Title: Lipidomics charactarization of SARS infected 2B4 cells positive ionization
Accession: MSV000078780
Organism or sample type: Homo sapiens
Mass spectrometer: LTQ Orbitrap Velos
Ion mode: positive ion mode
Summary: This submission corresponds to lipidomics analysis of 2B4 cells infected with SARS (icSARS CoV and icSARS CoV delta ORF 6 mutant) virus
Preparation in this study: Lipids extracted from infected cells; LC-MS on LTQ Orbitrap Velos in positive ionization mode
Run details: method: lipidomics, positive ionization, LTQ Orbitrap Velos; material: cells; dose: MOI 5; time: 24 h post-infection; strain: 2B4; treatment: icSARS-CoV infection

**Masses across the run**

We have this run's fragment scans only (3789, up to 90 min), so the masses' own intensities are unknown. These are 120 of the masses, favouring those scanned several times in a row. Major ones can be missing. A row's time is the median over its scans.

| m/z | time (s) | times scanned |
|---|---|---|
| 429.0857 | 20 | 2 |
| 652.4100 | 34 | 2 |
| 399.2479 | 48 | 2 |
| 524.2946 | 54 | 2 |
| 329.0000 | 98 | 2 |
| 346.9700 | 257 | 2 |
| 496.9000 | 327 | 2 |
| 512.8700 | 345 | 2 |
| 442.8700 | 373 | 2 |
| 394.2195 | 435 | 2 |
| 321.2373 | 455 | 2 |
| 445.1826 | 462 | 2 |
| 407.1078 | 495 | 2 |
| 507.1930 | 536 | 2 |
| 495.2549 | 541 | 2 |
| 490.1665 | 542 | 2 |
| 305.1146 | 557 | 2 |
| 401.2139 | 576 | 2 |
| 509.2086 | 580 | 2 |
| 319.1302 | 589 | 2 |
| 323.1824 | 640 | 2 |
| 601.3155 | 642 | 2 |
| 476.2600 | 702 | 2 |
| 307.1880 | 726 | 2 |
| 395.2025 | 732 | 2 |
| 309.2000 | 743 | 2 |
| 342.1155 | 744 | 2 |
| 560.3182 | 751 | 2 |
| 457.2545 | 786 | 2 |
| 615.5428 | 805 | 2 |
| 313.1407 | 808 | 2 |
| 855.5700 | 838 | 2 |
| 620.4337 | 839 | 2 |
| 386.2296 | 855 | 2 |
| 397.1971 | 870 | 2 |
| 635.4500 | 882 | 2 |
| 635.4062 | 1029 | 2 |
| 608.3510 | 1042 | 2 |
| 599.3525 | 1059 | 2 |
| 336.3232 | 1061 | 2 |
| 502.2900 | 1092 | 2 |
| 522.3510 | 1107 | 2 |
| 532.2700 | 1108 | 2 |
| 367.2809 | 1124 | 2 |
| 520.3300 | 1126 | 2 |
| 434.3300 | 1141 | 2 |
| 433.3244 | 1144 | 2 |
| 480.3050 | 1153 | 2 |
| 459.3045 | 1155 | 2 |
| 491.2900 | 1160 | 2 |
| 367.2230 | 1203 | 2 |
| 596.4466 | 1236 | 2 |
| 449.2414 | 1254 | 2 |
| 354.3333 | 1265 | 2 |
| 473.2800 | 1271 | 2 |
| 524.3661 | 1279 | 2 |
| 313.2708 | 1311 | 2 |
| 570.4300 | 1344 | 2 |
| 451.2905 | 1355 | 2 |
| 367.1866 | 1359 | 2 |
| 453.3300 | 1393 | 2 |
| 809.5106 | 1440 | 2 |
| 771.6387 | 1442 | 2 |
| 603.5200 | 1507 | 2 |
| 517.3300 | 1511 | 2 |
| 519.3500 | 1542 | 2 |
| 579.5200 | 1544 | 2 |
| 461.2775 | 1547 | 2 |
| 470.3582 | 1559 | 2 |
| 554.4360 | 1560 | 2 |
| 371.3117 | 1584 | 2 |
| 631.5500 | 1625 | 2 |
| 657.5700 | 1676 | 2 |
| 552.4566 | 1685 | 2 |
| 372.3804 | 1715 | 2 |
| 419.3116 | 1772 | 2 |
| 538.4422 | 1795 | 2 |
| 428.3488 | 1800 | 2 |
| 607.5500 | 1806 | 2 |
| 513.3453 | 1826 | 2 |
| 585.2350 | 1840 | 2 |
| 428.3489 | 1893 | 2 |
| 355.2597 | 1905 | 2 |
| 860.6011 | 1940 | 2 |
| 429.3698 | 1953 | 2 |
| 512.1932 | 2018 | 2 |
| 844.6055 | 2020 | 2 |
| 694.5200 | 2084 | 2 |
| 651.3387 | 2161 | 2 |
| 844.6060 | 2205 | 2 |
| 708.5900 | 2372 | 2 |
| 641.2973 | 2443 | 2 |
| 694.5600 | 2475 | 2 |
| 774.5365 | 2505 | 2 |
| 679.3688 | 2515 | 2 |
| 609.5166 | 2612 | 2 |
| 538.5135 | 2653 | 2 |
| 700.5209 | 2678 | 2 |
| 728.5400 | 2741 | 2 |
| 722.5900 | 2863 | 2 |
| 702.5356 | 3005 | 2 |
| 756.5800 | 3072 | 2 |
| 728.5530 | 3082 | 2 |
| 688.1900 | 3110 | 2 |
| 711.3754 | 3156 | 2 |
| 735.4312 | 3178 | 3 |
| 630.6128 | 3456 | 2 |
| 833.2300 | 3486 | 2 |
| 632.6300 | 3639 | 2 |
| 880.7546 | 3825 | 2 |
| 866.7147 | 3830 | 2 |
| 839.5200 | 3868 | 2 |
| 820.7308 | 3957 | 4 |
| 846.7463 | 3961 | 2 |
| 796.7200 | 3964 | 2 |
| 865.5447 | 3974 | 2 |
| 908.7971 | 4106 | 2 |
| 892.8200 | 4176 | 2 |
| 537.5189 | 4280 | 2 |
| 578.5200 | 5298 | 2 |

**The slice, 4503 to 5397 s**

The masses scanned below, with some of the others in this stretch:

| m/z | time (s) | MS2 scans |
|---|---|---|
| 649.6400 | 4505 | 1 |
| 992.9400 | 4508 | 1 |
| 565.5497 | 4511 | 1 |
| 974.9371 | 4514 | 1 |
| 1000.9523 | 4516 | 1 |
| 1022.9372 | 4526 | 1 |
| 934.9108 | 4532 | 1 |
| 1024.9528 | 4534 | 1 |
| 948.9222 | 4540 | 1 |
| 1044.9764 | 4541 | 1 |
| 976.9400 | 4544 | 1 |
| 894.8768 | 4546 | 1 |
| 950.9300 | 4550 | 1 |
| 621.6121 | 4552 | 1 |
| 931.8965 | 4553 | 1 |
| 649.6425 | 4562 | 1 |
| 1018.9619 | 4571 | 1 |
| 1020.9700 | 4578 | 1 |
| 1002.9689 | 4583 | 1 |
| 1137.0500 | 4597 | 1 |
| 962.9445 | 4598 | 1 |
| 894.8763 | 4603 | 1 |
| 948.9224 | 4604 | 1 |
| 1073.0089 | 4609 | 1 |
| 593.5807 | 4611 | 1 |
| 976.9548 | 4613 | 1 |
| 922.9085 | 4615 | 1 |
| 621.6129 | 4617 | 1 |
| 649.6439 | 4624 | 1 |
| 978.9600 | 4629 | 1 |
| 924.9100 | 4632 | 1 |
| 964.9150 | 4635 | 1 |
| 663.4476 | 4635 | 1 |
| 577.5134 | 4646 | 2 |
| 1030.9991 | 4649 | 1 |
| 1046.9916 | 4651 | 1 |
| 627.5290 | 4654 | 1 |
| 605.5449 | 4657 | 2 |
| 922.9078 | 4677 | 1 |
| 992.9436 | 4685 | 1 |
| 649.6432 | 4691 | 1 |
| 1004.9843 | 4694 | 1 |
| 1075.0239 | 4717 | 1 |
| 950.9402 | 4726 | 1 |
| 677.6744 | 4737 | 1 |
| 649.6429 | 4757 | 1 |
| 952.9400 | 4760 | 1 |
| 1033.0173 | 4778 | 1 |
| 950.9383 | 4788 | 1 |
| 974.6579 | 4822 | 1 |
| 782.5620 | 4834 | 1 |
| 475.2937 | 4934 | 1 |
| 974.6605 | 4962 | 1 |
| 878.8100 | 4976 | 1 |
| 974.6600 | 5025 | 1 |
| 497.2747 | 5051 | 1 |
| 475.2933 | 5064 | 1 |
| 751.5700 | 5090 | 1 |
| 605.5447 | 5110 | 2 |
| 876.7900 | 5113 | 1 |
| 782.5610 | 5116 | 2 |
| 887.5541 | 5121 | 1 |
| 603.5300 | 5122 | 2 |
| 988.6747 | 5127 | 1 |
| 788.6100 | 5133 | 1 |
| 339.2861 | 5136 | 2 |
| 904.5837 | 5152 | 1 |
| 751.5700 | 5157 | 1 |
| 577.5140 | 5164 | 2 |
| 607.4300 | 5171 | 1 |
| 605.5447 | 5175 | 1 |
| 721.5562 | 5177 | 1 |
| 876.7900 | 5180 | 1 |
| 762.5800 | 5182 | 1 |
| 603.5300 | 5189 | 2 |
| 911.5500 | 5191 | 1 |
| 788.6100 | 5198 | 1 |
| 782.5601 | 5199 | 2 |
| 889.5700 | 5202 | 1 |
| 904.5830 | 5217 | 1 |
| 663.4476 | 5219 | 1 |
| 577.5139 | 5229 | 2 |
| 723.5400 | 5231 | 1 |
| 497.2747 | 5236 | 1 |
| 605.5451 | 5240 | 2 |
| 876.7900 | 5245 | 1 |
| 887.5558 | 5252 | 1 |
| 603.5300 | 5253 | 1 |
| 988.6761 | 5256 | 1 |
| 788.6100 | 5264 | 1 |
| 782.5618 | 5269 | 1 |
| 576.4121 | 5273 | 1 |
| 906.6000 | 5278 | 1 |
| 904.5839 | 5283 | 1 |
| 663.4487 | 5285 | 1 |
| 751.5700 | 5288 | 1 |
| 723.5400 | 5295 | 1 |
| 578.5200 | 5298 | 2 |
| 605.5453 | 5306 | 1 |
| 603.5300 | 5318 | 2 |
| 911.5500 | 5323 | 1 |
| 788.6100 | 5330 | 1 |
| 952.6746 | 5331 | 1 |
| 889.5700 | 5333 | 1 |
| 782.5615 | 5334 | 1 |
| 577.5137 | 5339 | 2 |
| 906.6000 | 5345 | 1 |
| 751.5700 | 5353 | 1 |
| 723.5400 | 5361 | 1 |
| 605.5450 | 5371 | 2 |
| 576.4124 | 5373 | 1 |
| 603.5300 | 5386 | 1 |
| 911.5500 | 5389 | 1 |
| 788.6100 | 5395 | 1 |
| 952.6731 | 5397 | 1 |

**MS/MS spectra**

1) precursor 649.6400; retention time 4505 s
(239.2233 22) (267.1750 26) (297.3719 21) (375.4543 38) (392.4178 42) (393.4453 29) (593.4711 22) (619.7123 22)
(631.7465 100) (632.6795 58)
No formula scored well. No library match.

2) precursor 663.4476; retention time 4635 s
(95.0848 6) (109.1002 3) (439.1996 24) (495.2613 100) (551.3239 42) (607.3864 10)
Putatively Tris(2,4-di-tert-butylphenyl)phosphate (C42H63O4P, [M+H]+): CC(C)(C)c1ccc(OP(=O)(Oc2ccc(C(C)(C)C)cc2C(C)(C)C)Oc2ccc(C(C)(C)C)cc2C(C)(C)C)c(C(C)(C)C)c1 Stereochemistry is not determined. Compound class: Organic acids and derivatives / Organic phosphoric acids and derivatives.

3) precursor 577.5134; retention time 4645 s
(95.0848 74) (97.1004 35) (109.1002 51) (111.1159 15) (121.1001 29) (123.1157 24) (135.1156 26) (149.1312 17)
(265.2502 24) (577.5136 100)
Ion formula C37H69O4+; adduct and structure open. Estimated probability 1.00. Class: Glycerolipids.

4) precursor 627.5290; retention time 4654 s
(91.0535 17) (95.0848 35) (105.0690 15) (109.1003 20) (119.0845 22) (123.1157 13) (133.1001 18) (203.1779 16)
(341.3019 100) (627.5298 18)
C41H71O4+; most likely C41H72O5 as [M+H-H2O]+. No structure assigned. Estimated probability 0.95. Class: Glycerolipids.

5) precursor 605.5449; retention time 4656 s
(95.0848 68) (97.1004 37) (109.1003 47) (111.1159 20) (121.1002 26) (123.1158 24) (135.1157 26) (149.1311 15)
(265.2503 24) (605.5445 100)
C39H73O4+; most likely C39H74O5 as [M+H-H2O]+. No structure assigned. Estimated probability 0.95. Class: Glycerolipids.

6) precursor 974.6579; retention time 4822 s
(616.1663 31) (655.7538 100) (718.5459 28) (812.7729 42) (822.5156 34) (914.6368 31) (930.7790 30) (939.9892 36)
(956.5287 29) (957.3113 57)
Neutral losses: C2H4O2 to 914.6368. No formula scored well. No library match.

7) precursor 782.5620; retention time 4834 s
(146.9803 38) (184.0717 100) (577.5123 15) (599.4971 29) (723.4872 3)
Ion formula C42H82NNaO8P+; adduct and structure open. Estimated probability 0.97. Class: Glycerophospholipids.

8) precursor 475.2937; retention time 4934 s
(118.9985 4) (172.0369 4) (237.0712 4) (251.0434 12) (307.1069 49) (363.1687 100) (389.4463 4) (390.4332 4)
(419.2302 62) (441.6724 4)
Best ion formula, uncertain: C28H44O4P+. The call may need more than this one scan. Estimated probability 0.61.
Structure candidates for C28H43O4P [M+H]+, most likely first: 0.19 bis(2,4-ditert-butylphenyl) hydrogen phosphate, CC(C)(C)c1ccc(OP(=O)(O)Oc2ccc(C(C)(C)C)cc2C(C)(C)C)c(C(C)(C)C)c1; 0.03 bis(3,5-ditert-butyl-4-hydroxyphenyl)phosphinic acid, CC(C)(C)c1cc(P(=O)(O)c2cc(C(C)(C)C)c(O)c(C(C)(C)C)c2)cc(C(C)(C)C)c1O; 0.03 CC(C)(C)c1cc(-c2cc(C(C)(C)C)cc(C(C)(C)C)c2OP(O)O)c(O)c(C(C)(C)C)c1; 0.03 bis(3,5-ditert-butylphenyl) hydrogen phosphate, CC(C)(C)c1cc(OP(=O)(O)Oc2cc(C(C)(C)C)cc(C(C)(C)C)c2)cc(C(C)(C)C)c1; 0.72 something else

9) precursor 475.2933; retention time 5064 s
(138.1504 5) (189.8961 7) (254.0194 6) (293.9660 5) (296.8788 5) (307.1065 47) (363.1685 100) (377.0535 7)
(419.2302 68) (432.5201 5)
Neutral losses: C4H8 to 419.2302. Best ion formula, uncertain: C28H44O4P+. The call may need more than this one scan. Estimated probability 0.67.
Structure candidates for C28H43O4P [M+H]+, most likely first: 0.22 bis(2,4-ditert-butylphenyl) hydrogen phosphate, CC(C)(C)c1ccc(OP(=O)(O)Oc2ccc(C(C)(C)C)cc2C(C)(C)C)c(C(C)(C)C)c1; 0.04 bis(3,5-ditert-butyl-4-hydroxyphenyl)phosphinic acid, CC(C)(C)c1cc(P(=O)(O)c2cc(C(C)(C)C)c(O)c(C(C)(C)C)c2)cc(C(C)(C)C)c1O; 0.03 CC(C)(C)c1cc(-c2cc(C(C)(C)C)cc(C(C)(C)C)c2OP(O)O)c(O)c(C(C)(C)C)c1; 0.03 bis(3,5-ditert-butylphenyl) hydrogen phosphate, CC(C)(C)c1cc(OP(=O)(O)Oc2cc(C(C)(C)C)cc(C(C)(C)C)c2)cc(C(C)(C)C)c1; 0.68 something else

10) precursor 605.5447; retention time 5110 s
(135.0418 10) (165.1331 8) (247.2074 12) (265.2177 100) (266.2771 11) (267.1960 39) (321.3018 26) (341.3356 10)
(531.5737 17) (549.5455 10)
Ion formula C39H73O4+; adduct and structure open. A better scan would help confirm this.

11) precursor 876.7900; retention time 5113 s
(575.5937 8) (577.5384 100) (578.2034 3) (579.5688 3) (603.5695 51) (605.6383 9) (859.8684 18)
Best ion formula, uncertain: C55H106NO6+. A better scan would help confirm this. Estimated probability 0.69.

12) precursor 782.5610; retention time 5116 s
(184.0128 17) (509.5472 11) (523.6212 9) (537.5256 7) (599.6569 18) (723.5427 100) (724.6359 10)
Best ion formula, uncertain: C44H81NO8P+. Much of the strong signal is not assigned to this ion.

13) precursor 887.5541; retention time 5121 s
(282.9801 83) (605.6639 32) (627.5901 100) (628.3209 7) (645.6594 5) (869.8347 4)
Best ion formula, uncertain: C47H84O13P+. A better scan would help confirm this.

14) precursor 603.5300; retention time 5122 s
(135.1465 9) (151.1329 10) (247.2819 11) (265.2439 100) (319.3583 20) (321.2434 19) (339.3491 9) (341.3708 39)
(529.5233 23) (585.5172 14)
Best ion formula, uncertain: C39H71O4+.

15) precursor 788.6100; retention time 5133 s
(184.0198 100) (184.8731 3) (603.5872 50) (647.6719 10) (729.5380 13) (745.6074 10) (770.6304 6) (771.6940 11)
Neutral losses: C3H9N to 729.5380. Best ion formula, uncertain: C44H87NO8P+. A better scan would help confirm this.

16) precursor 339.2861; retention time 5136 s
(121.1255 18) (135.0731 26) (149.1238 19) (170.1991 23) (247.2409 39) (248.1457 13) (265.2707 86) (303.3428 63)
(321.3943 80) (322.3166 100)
Ion formula C21H39O3+; adduct and structure open. A better scan would help confirm this. Much of the strong signal is not assigned to this ion.

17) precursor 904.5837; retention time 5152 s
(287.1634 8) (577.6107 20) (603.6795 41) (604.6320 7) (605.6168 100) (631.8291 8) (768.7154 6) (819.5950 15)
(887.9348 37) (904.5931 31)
Best ion formula, uncertain: C47H87NO13P+. Estimated probability 0.58.

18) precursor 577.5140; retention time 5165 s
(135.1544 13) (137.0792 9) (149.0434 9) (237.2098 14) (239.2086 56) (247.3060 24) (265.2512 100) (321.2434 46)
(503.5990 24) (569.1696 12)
Best ion formula, uncertain: C37H69O4+.

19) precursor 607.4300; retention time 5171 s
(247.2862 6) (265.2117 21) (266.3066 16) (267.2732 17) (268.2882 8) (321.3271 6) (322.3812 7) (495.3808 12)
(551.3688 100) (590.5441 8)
Neutral losses: C4H8 to 551.3688. Best ion formula, uncertain: C39H59O5+. Estimated probability 0.55.

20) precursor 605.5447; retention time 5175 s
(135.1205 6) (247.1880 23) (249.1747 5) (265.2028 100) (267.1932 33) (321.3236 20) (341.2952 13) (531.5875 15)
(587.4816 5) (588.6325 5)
Best ion formula, uncertain: C39H73O4+.

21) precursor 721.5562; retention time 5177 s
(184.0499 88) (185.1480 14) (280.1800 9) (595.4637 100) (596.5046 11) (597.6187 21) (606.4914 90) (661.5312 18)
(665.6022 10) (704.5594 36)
Best ion formula, uncertain: C42H78N2O5P+. A better scan would help confirm this.

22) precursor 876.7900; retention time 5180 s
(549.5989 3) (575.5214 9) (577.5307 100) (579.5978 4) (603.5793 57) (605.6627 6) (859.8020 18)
Best ion formula, uncertain: C55H106NO6+. A better scan would help confirm this.

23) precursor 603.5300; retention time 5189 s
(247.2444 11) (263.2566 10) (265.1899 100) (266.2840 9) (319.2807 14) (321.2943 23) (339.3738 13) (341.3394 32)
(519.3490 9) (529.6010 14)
Ion formula C39H71O4+; adduct and structure open. A better scan would help confirm this.

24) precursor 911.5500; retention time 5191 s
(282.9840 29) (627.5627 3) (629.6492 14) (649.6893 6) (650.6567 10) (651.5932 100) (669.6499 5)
Tentatively the lipid PI 38:3 (C47H85O13P, [M+Na]+). A better scan would help confirm this. Estimated probability 0.59.

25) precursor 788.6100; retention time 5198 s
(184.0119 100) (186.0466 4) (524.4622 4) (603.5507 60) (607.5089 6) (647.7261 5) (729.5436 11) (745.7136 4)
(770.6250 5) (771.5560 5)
Best ion formula, uncertain: C44H87NO8P+. Estimated probability 0.71. Class: Glycerophospholipids.

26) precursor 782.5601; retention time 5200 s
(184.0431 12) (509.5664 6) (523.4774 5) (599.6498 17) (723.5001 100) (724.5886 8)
Ion formula C42H82NNaO8P+; adduct and structure open. A better scan would help confirm this.

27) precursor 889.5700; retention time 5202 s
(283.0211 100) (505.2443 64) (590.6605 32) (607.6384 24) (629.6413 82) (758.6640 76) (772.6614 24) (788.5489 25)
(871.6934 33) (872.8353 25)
Best ion formula, uncertain: C45H87NaO13P+.

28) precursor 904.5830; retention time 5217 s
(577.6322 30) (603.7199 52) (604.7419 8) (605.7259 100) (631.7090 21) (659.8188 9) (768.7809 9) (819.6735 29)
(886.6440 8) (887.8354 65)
Best ion formula, uncertain: C47H87NO13P+. Much of the strong signal is not assigned to this ion.

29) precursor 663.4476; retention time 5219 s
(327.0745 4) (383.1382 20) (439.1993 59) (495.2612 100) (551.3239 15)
Likely Tris(2,4-di-tert-butylphenyl)phosphate, CC(C)(C)c1ccc(OP(=O)(Oc2ccc(C(C)(C)C)cc2C(C)(C)C)Oc2ccc(C(C)(C)C)cc2C(C)(C)C)c(C(C)(C)C)c1 or a close isomer (C42H63O4P, [M+H]+). Estimated probability 0.83. Class: Organic phosphoric acids and derivatives.
Structure candidates for C42H63O4P [M+H]+, most likely first: 0.43 Tris(2,4-di-tert-butylphenyl)phosphate, CC(C)(C)c1ccc(OP(=O)(Oc2ccc(C(C)(C)C)cc2C(C)(C)C)Oc2ccc(C(C)(C)C)cc2C(C)(C)C)c(C(C)(C)C)c1; 0.03 tris(3,5-ditert-butylphenyl) phosphate, CC(C)(C)c1cc(OP(=O)(Oc2cc(C(C)(C)C)cc(C(C)(C)C)c2)Oc2cc(C(C)(C)C)cc(C(C)(C)C)c2)cc(C(C)(C)C)c1; 0.54 something else

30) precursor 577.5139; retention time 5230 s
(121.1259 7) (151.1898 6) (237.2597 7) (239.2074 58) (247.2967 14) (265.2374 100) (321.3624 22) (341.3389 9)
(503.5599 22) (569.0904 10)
Ion formula C37H69O4+; adduct and structure open. A better scan would help confirm this.

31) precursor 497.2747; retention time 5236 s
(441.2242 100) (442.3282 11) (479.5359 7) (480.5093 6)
Ion formula C28H43NaO4P+; adduct and structure open. This ion alone may not settle the call. Much of the strong signal is not assigned to this ion.

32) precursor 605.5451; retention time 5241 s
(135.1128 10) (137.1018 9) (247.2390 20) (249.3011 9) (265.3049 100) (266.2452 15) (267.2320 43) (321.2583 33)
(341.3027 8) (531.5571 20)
Best ion formula, uncertain: C39H73O4+.

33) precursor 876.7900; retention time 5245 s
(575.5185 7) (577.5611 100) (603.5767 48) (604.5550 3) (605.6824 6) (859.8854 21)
Best ion formula, uncertain: C55H106NO6+. A better scan would help confirm this.

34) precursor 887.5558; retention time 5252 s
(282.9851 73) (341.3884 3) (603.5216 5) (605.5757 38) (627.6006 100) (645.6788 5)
Probably PI 38:4, C47H83O13P, as [M+H]+. A better scan would help confirm this. Estimated probability 0.79.

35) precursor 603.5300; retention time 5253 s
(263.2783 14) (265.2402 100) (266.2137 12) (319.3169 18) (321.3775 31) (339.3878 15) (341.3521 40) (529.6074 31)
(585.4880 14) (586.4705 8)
Ion formula C39H71O4+; adduct and structure open. A better scan would help confirm this.

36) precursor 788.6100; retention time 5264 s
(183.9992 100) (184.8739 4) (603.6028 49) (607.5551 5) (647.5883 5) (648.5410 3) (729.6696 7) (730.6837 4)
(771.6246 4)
Best ion formula, uncertain: C44H87NO8P+. Estimated probability 0.74. Class: Glycerophospholipids.

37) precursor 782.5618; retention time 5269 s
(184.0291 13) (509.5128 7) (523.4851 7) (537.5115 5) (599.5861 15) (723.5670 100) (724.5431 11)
Best ion formula, uncertain: C44H81NO8P+. A better scan would help confirm this.

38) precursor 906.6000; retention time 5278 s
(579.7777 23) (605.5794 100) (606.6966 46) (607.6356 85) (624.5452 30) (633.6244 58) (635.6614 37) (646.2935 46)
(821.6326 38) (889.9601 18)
Best ion formula, uncertain: C47H89NO13P+. This ion alone may not settle the call.

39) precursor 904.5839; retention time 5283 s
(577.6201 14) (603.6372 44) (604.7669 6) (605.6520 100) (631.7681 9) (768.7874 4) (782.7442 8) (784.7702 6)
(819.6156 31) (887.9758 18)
Best ion formula, uncertain: C47H87NO13P+.

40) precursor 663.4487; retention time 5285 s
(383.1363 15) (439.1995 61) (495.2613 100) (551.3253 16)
Likely Tris(2,4-di-tert-butylphenyl)phosphate, CC(C)(C)c1ccc(OP(=O)(Oc2ccc(C(C)(C)C)cc2C(C)(C)C)Oc2ccc(C(C)(C)C)cc2C(C)(C)C)c(C(C)(C)C)c1 or a close isomer (C42H63O4P, [M+H]+). Estimated probability 0.83. Class: Organic phosphoric acids and derivatives.
Structure candidates for C42H63O4P [M+H]+, most likely first: 0.43 Tris(2,4-di-tert-butylphenyl)phosphate, CC(C)(C)c1ccc(OP(=O)(Oc2ccc(C(C)(C)C)cc2C(C)(C)C)Oc2ccc(C(C)(C)C)cc2C(C)(C)C)c(C(C)(C)C)c1; 0.03 tris(3,5-ditert-butylphenyl) phosphate, CC(C)(C)c1cc(OP(=O)(Oc2cc(C(C)(C)C)cc(C(C)(C)C)c2)Oc2cc(C(C)(C)C)cc(C(C)(C)C)c2)cc(C(C)(C)C)c1; 0.54 something else

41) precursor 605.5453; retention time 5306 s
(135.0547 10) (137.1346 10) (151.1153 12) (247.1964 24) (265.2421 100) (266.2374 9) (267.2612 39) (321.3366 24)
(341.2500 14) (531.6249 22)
Best ion formula, uncertain: C39H73O4+. A better scan would help confirm this.

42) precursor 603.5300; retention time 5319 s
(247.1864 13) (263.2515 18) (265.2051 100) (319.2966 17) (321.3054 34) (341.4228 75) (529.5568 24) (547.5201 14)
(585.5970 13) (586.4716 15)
Best ion formula, uncertain: C39H71O4+. Much of the strong signal is not assigned to this ion.

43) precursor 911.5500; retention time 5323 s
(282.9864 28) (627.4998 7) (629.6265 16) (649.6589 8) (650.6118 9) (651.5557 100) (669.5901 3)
Best ion formula, uncertain: C49H82O13P+. The selected precursor is its M+2 isotope peak. Estimated probability 0.52.

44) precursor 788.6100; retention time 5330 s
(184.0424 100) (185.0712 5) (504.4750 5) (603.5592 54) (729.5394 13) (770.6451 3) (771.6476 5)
Neutral losses: C3H9N to 729.5394. Best ion formula, uncertain: C44H87NO8P+. A better scan would help confirm this. Estimated probability 0.66.

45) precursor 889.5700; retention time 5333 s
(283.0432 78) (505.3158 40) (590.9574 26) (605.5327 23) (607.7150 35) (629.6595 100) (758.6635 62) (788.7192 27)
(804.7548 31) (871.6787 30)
Best ion formula, uncertain: C47H86O13P+. This ion alone may not settle the call.

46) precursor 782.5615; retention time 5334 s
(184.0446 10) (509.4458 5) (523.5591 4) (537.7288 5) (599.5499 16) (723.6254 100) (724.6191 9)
Ion formula C42H82NNaO8P+; adduct and structure open. A better scan would help confirm this. Much of the strong signal is not assigned to this ion.

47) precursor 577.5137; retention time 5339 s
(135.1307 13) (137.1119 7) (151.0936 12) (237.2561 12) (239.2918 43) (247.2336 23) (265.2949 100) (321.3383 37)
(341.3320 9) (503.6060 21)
Ion formula C37H69O4+; adduct and structure open. A better scan would help confirm this.

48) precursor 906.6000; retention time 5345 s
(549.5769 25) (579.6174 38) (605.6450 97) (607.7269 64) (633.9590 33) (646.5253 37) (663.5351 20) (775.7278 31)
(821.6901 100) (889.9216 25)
Best ion formula, uncertain: C47H89NO13P+. This ion alone may not settle the call.

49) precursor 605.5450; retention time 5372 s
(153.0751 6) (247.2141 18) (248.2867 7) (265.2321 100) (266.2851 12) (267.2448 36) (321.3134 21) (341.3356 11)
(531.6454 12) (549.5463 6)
Best ion formula, uncertain: C39H73O4+.

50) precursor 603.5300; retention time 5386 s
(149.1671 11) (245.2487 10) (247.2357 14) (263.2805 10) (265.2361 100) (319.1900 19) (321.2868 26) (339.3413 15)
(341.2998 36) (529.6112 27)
Best ion formula, uncertain: C39H71O4+.

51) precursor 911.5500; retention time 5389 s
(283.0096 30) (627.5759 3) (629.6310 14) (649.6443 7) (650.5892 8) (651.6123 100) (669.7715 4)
Best ion formula, uncertain: C49H82O13P+. The selected precursor is its M+2 isotope peak.

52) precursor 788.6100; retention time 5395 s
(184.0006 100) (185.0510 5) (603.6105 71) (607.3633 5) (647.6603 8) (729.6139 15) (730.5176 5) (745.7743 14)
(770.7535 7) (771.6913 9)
Best ion formula, uncertain: C44H87NO8P+.

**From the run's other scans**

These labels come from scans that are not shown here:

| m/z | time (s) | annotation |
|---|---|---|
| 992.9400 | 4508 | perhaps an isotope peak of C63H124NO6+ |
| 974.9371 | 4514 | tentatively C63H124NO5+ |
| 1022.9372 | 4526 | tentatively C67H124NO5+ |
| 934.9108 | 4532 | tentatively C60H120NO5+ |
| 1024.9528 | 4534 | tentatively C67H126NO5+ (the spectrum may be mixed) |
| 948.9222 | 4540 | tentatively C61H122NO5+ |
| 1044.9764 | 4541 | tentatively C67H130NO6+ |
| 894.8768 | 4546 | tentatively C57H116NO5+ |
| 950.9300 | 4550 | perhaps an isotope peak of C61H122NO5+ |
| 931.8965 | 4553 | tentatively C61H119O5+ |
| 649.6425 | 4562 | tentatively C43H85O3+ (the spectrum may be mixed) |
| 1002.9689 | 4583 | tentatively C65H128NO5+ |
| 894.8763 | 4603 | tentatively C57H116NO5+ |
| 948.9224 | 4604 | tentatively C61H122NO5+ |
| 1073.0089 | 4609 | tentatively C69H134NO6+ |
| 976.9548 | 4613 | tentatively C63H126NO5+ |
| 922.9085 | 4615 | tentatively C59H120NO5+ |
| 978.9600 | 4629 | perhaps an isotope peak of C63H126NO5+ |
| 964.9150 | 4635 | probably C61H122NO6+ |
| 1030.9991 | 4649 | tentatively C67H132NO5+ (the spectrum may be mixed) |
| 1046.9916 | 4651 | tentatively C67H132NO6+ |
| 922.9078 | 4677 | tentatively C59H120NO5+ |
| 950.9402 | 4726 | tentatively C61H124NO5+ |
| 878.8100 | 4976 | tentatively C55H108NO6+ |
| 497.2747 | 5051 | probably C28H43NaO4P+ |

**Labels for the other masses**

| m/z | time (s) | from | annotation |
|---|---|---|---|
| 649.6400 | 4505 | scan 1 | unlabelled |
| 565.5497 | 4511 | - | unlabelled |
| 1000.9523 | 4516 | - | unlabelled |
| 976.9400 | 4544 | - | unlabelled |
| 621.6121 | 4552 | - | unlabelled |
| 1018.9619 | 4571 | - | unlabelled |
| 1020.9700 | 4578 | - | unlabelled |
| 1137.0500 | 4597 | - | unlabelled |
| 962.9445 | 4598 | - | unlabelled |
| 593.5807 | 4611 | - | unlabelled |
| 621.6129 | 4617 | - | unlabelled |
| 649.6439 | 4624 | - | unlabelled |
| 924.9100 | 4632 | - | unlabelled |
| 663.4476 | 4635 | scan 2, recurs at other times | putatively Tris(2,4-di-tert-butylphenyl)phosphate, C42H63O4P [M+H]+, usually a lab contaminant (perhaps background, or a peak's tail) |
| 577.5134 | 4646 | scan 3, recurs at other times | C37H69O4+ (perhaps background, or a peak's tail) |
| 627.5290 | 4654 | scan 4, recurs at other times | probably C41H72O5 [M+H-H2O]+ (perhaps background, or a peak's tail) |
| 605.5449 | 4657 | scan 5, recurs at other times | probably C39H74O5 [M+H-H2O]+ (perhaps background, or a peak's tail) |
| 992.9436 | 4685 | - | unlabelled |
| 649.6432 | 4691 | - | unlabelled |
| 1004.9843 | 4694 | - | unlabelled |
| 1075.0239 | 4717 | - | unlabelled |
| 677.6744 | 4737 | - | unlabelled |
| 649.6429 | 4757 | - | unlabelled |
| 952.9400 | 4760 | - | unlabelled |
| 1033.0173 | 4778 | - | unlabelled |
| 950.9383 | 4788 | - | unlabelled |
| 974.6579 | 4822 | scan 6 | unlabelled |
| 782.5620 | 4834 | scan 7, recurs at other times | C42H82NNaO8P+ (perhaps background, or a peak's tail) |
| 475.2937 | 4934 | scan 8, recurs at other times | tentatively C28H44O4P+ (perhaps background, or a peak's tail) |
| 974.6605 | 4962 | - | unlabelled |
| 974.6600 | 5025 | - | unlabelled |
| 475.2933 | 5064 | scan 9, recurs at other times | tentatively C28H44O4P+ (perhaps background, or a peak's tail) |
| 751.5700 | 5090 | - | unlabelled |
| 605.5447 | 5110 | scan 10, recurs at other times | probably C39H73O4+ (perhaps background, or a peak's tail) |
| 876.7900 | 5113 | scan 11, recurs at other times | tentatively C55H106NO6+ (perhaps background, or a peak's tail) |
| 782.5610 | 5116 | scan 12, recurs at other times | tentatively C44H81NO8P+ (the spectrum may be mixed) (perhaps background, or a peak's tail) |
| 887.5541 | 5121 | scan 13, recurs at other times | tentatively C47H84O13P+ (perhaps background, or a peak's tail) |
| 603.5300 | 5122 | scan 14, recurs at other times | tentatively C39H71O4+ (perhaps background, or a peak's tail) |
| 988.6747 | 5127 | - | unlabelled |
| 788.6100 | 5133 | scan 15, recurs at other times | tentatively C44H87NO8P+ (perhaps background, or a peak's tail) |
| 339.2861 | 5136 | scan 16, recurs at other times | probably C21H39O3+ (the spectrum may be mixed) (perhaps background, or a peak's tail) |
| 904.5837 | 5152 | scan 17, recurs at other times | tentatively C47H87NO13P+ (perhaps background, or a peak's tail) |
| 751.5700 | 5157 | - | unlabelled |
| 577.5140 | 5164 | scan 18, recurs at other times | tentatively C37H69O4+ (perhaps background, or a peak's tail) |
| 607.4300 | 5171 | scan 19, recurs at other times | tentatively C39H59O5+ (perhaps background, or a peak's tail) |
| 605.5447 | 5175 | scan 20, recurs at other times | tentatively C39H73O4+ (perhaps background, or a peak's tail) |
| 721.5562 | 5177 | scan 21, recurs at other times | tentatively C42H78N2O5P+ (perhaps background, or a peak's tail) |
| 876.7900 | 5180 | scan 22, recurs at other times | tentatively C55H106NO6+ (perhaps background, or a peak's tail) |
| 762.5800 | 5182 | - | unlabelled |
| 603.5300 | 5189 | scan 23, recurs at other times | probably C39H71O4+ (perhaps background, or a peak's tail) |
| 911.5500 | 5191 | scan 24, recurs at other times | tentatively PI 38:3, C47H85O13P [M+Na]+ (perhaps background, or a peak's tail) |
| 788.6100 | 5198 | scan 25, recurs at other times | tentatively C44H87NO8P+ (perhaps background, or a peak's tail) |
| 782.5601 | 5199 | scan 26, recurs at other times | probably C42H82NNaO8P+ (perhaps background, or a peak's tail) |
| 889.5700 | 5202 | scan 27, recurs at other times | tentatively C45H87NaO13P+ (perhaps background, or a peak's tail) |
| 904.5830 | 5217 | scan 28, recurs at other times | tentatively C47H87NO13P+ (the spectrum may be mixed) (perhaps background, or a peak's tail) |
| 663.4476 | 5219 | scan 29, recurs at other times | likely Tris(2,4-di-tert-butylphenyl)phosphate or an isomer, C42H63O4P [M+H]+, usually a lab contaminant (perhaps background, or a peak's tail) |
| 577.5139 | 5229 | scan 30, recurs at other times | probably C37H69O4+ (perhaps background, or a peak's tail) |
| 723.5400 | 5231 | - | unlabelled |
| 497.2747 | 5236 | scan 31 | probably C28H43NaO4P+ (the spectrum may be mixed) |
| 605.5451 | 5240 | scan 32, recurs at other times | tentatively C39H73O4+ (perhaps background, or a peak's tail) |
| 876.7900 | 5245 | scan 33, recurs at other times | tentatively C55H106NO6+ (perhaps background, or a peak's tail) |
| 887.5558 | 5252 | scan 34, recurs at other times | likely PI 38:4, C47H83O13P [M+H]+ (perhaps background, or a peak's tail) |
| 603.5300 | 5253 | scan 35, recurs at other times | probably C39H71O4+ (perhaps background, or a peak's tail) |
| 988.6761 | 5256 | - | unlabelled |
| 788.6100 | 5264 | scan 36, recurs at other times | tentatively C44H87NO8P+ (perhaps background, or a peak's tail) |
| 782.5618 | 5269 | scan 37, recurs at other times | tentatively C44H81NO8P+ (perhaps background, or a peak's tail) |
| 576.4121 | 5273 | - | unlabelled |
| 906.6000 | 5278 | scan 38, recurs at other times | tentatively C47H89NO13P+ (perhaps background, or a peak's tail) |
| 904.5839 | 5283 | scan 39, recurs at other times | tentatively C47H87NO13P+ (perhaps background, or a peak's tail) |
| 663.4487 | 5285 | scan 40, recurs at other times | likely Tris(2,4-di-tert-butylphenyl)phosphate or an isomer, C42H63O4P [M+H]+, usually a lab contaminant (perhaps background, or a peak's tail) |
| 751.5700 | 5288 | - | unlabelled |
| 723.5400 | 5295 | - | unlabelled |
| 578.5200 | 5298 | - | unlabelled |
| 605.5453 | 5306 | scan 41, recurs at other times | tentatively C39H73O4+ (perhaps background, or a peak's tail) |
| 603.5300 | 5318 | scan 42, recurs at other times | tentatively C39H71O4+ (the spectrum may be mixed) (perhaps background, or a peak's tail) |
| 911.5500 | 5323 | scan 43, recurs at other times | perhaps an isotope peak of C49H82O13P+ (perhaps background, or a peak's tail) |
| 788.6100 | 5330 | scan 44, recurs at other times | tentatively C44H87NO8P+ (perhaps background, or a peak's tail) |
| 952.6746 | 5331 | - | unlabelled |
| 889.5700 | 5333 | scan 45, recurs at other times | tentatively C47H86O13P+ (perhaps background, or a peak's tail) |
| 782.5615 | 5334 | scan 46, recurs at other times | probably C42H82NNaO8P+ (the spectrum may be mixed) (perhaps background, or a peak's tail) |
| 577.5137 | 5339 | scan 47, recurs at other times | probably C37H69O4+ (perhaps background, or a peak's tail) |
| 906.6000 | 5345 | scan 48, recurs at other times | tentatively C47H89NO13P+ (perhaps background, or a peak's tail) |
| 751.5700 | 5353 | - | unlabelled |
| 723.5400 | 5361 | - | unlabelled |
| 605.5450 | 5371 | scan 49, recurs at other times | tentatively C39H73O4+ (perhaps background, or a peak's tail) |
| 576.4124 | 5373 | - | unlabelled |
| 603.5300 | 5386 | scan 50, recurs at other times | tentatively C39H71O4+ (perhaps background, or a peak's tail) |
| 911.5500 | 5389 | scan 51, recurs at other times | perhaps an isotope peak of C49H82O13P+ (perhaps background, or a peak's tail) |
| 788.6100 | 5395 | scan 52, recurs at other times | tentatively C44H87NO8P+ (perhaps background, or a peak's tail) |
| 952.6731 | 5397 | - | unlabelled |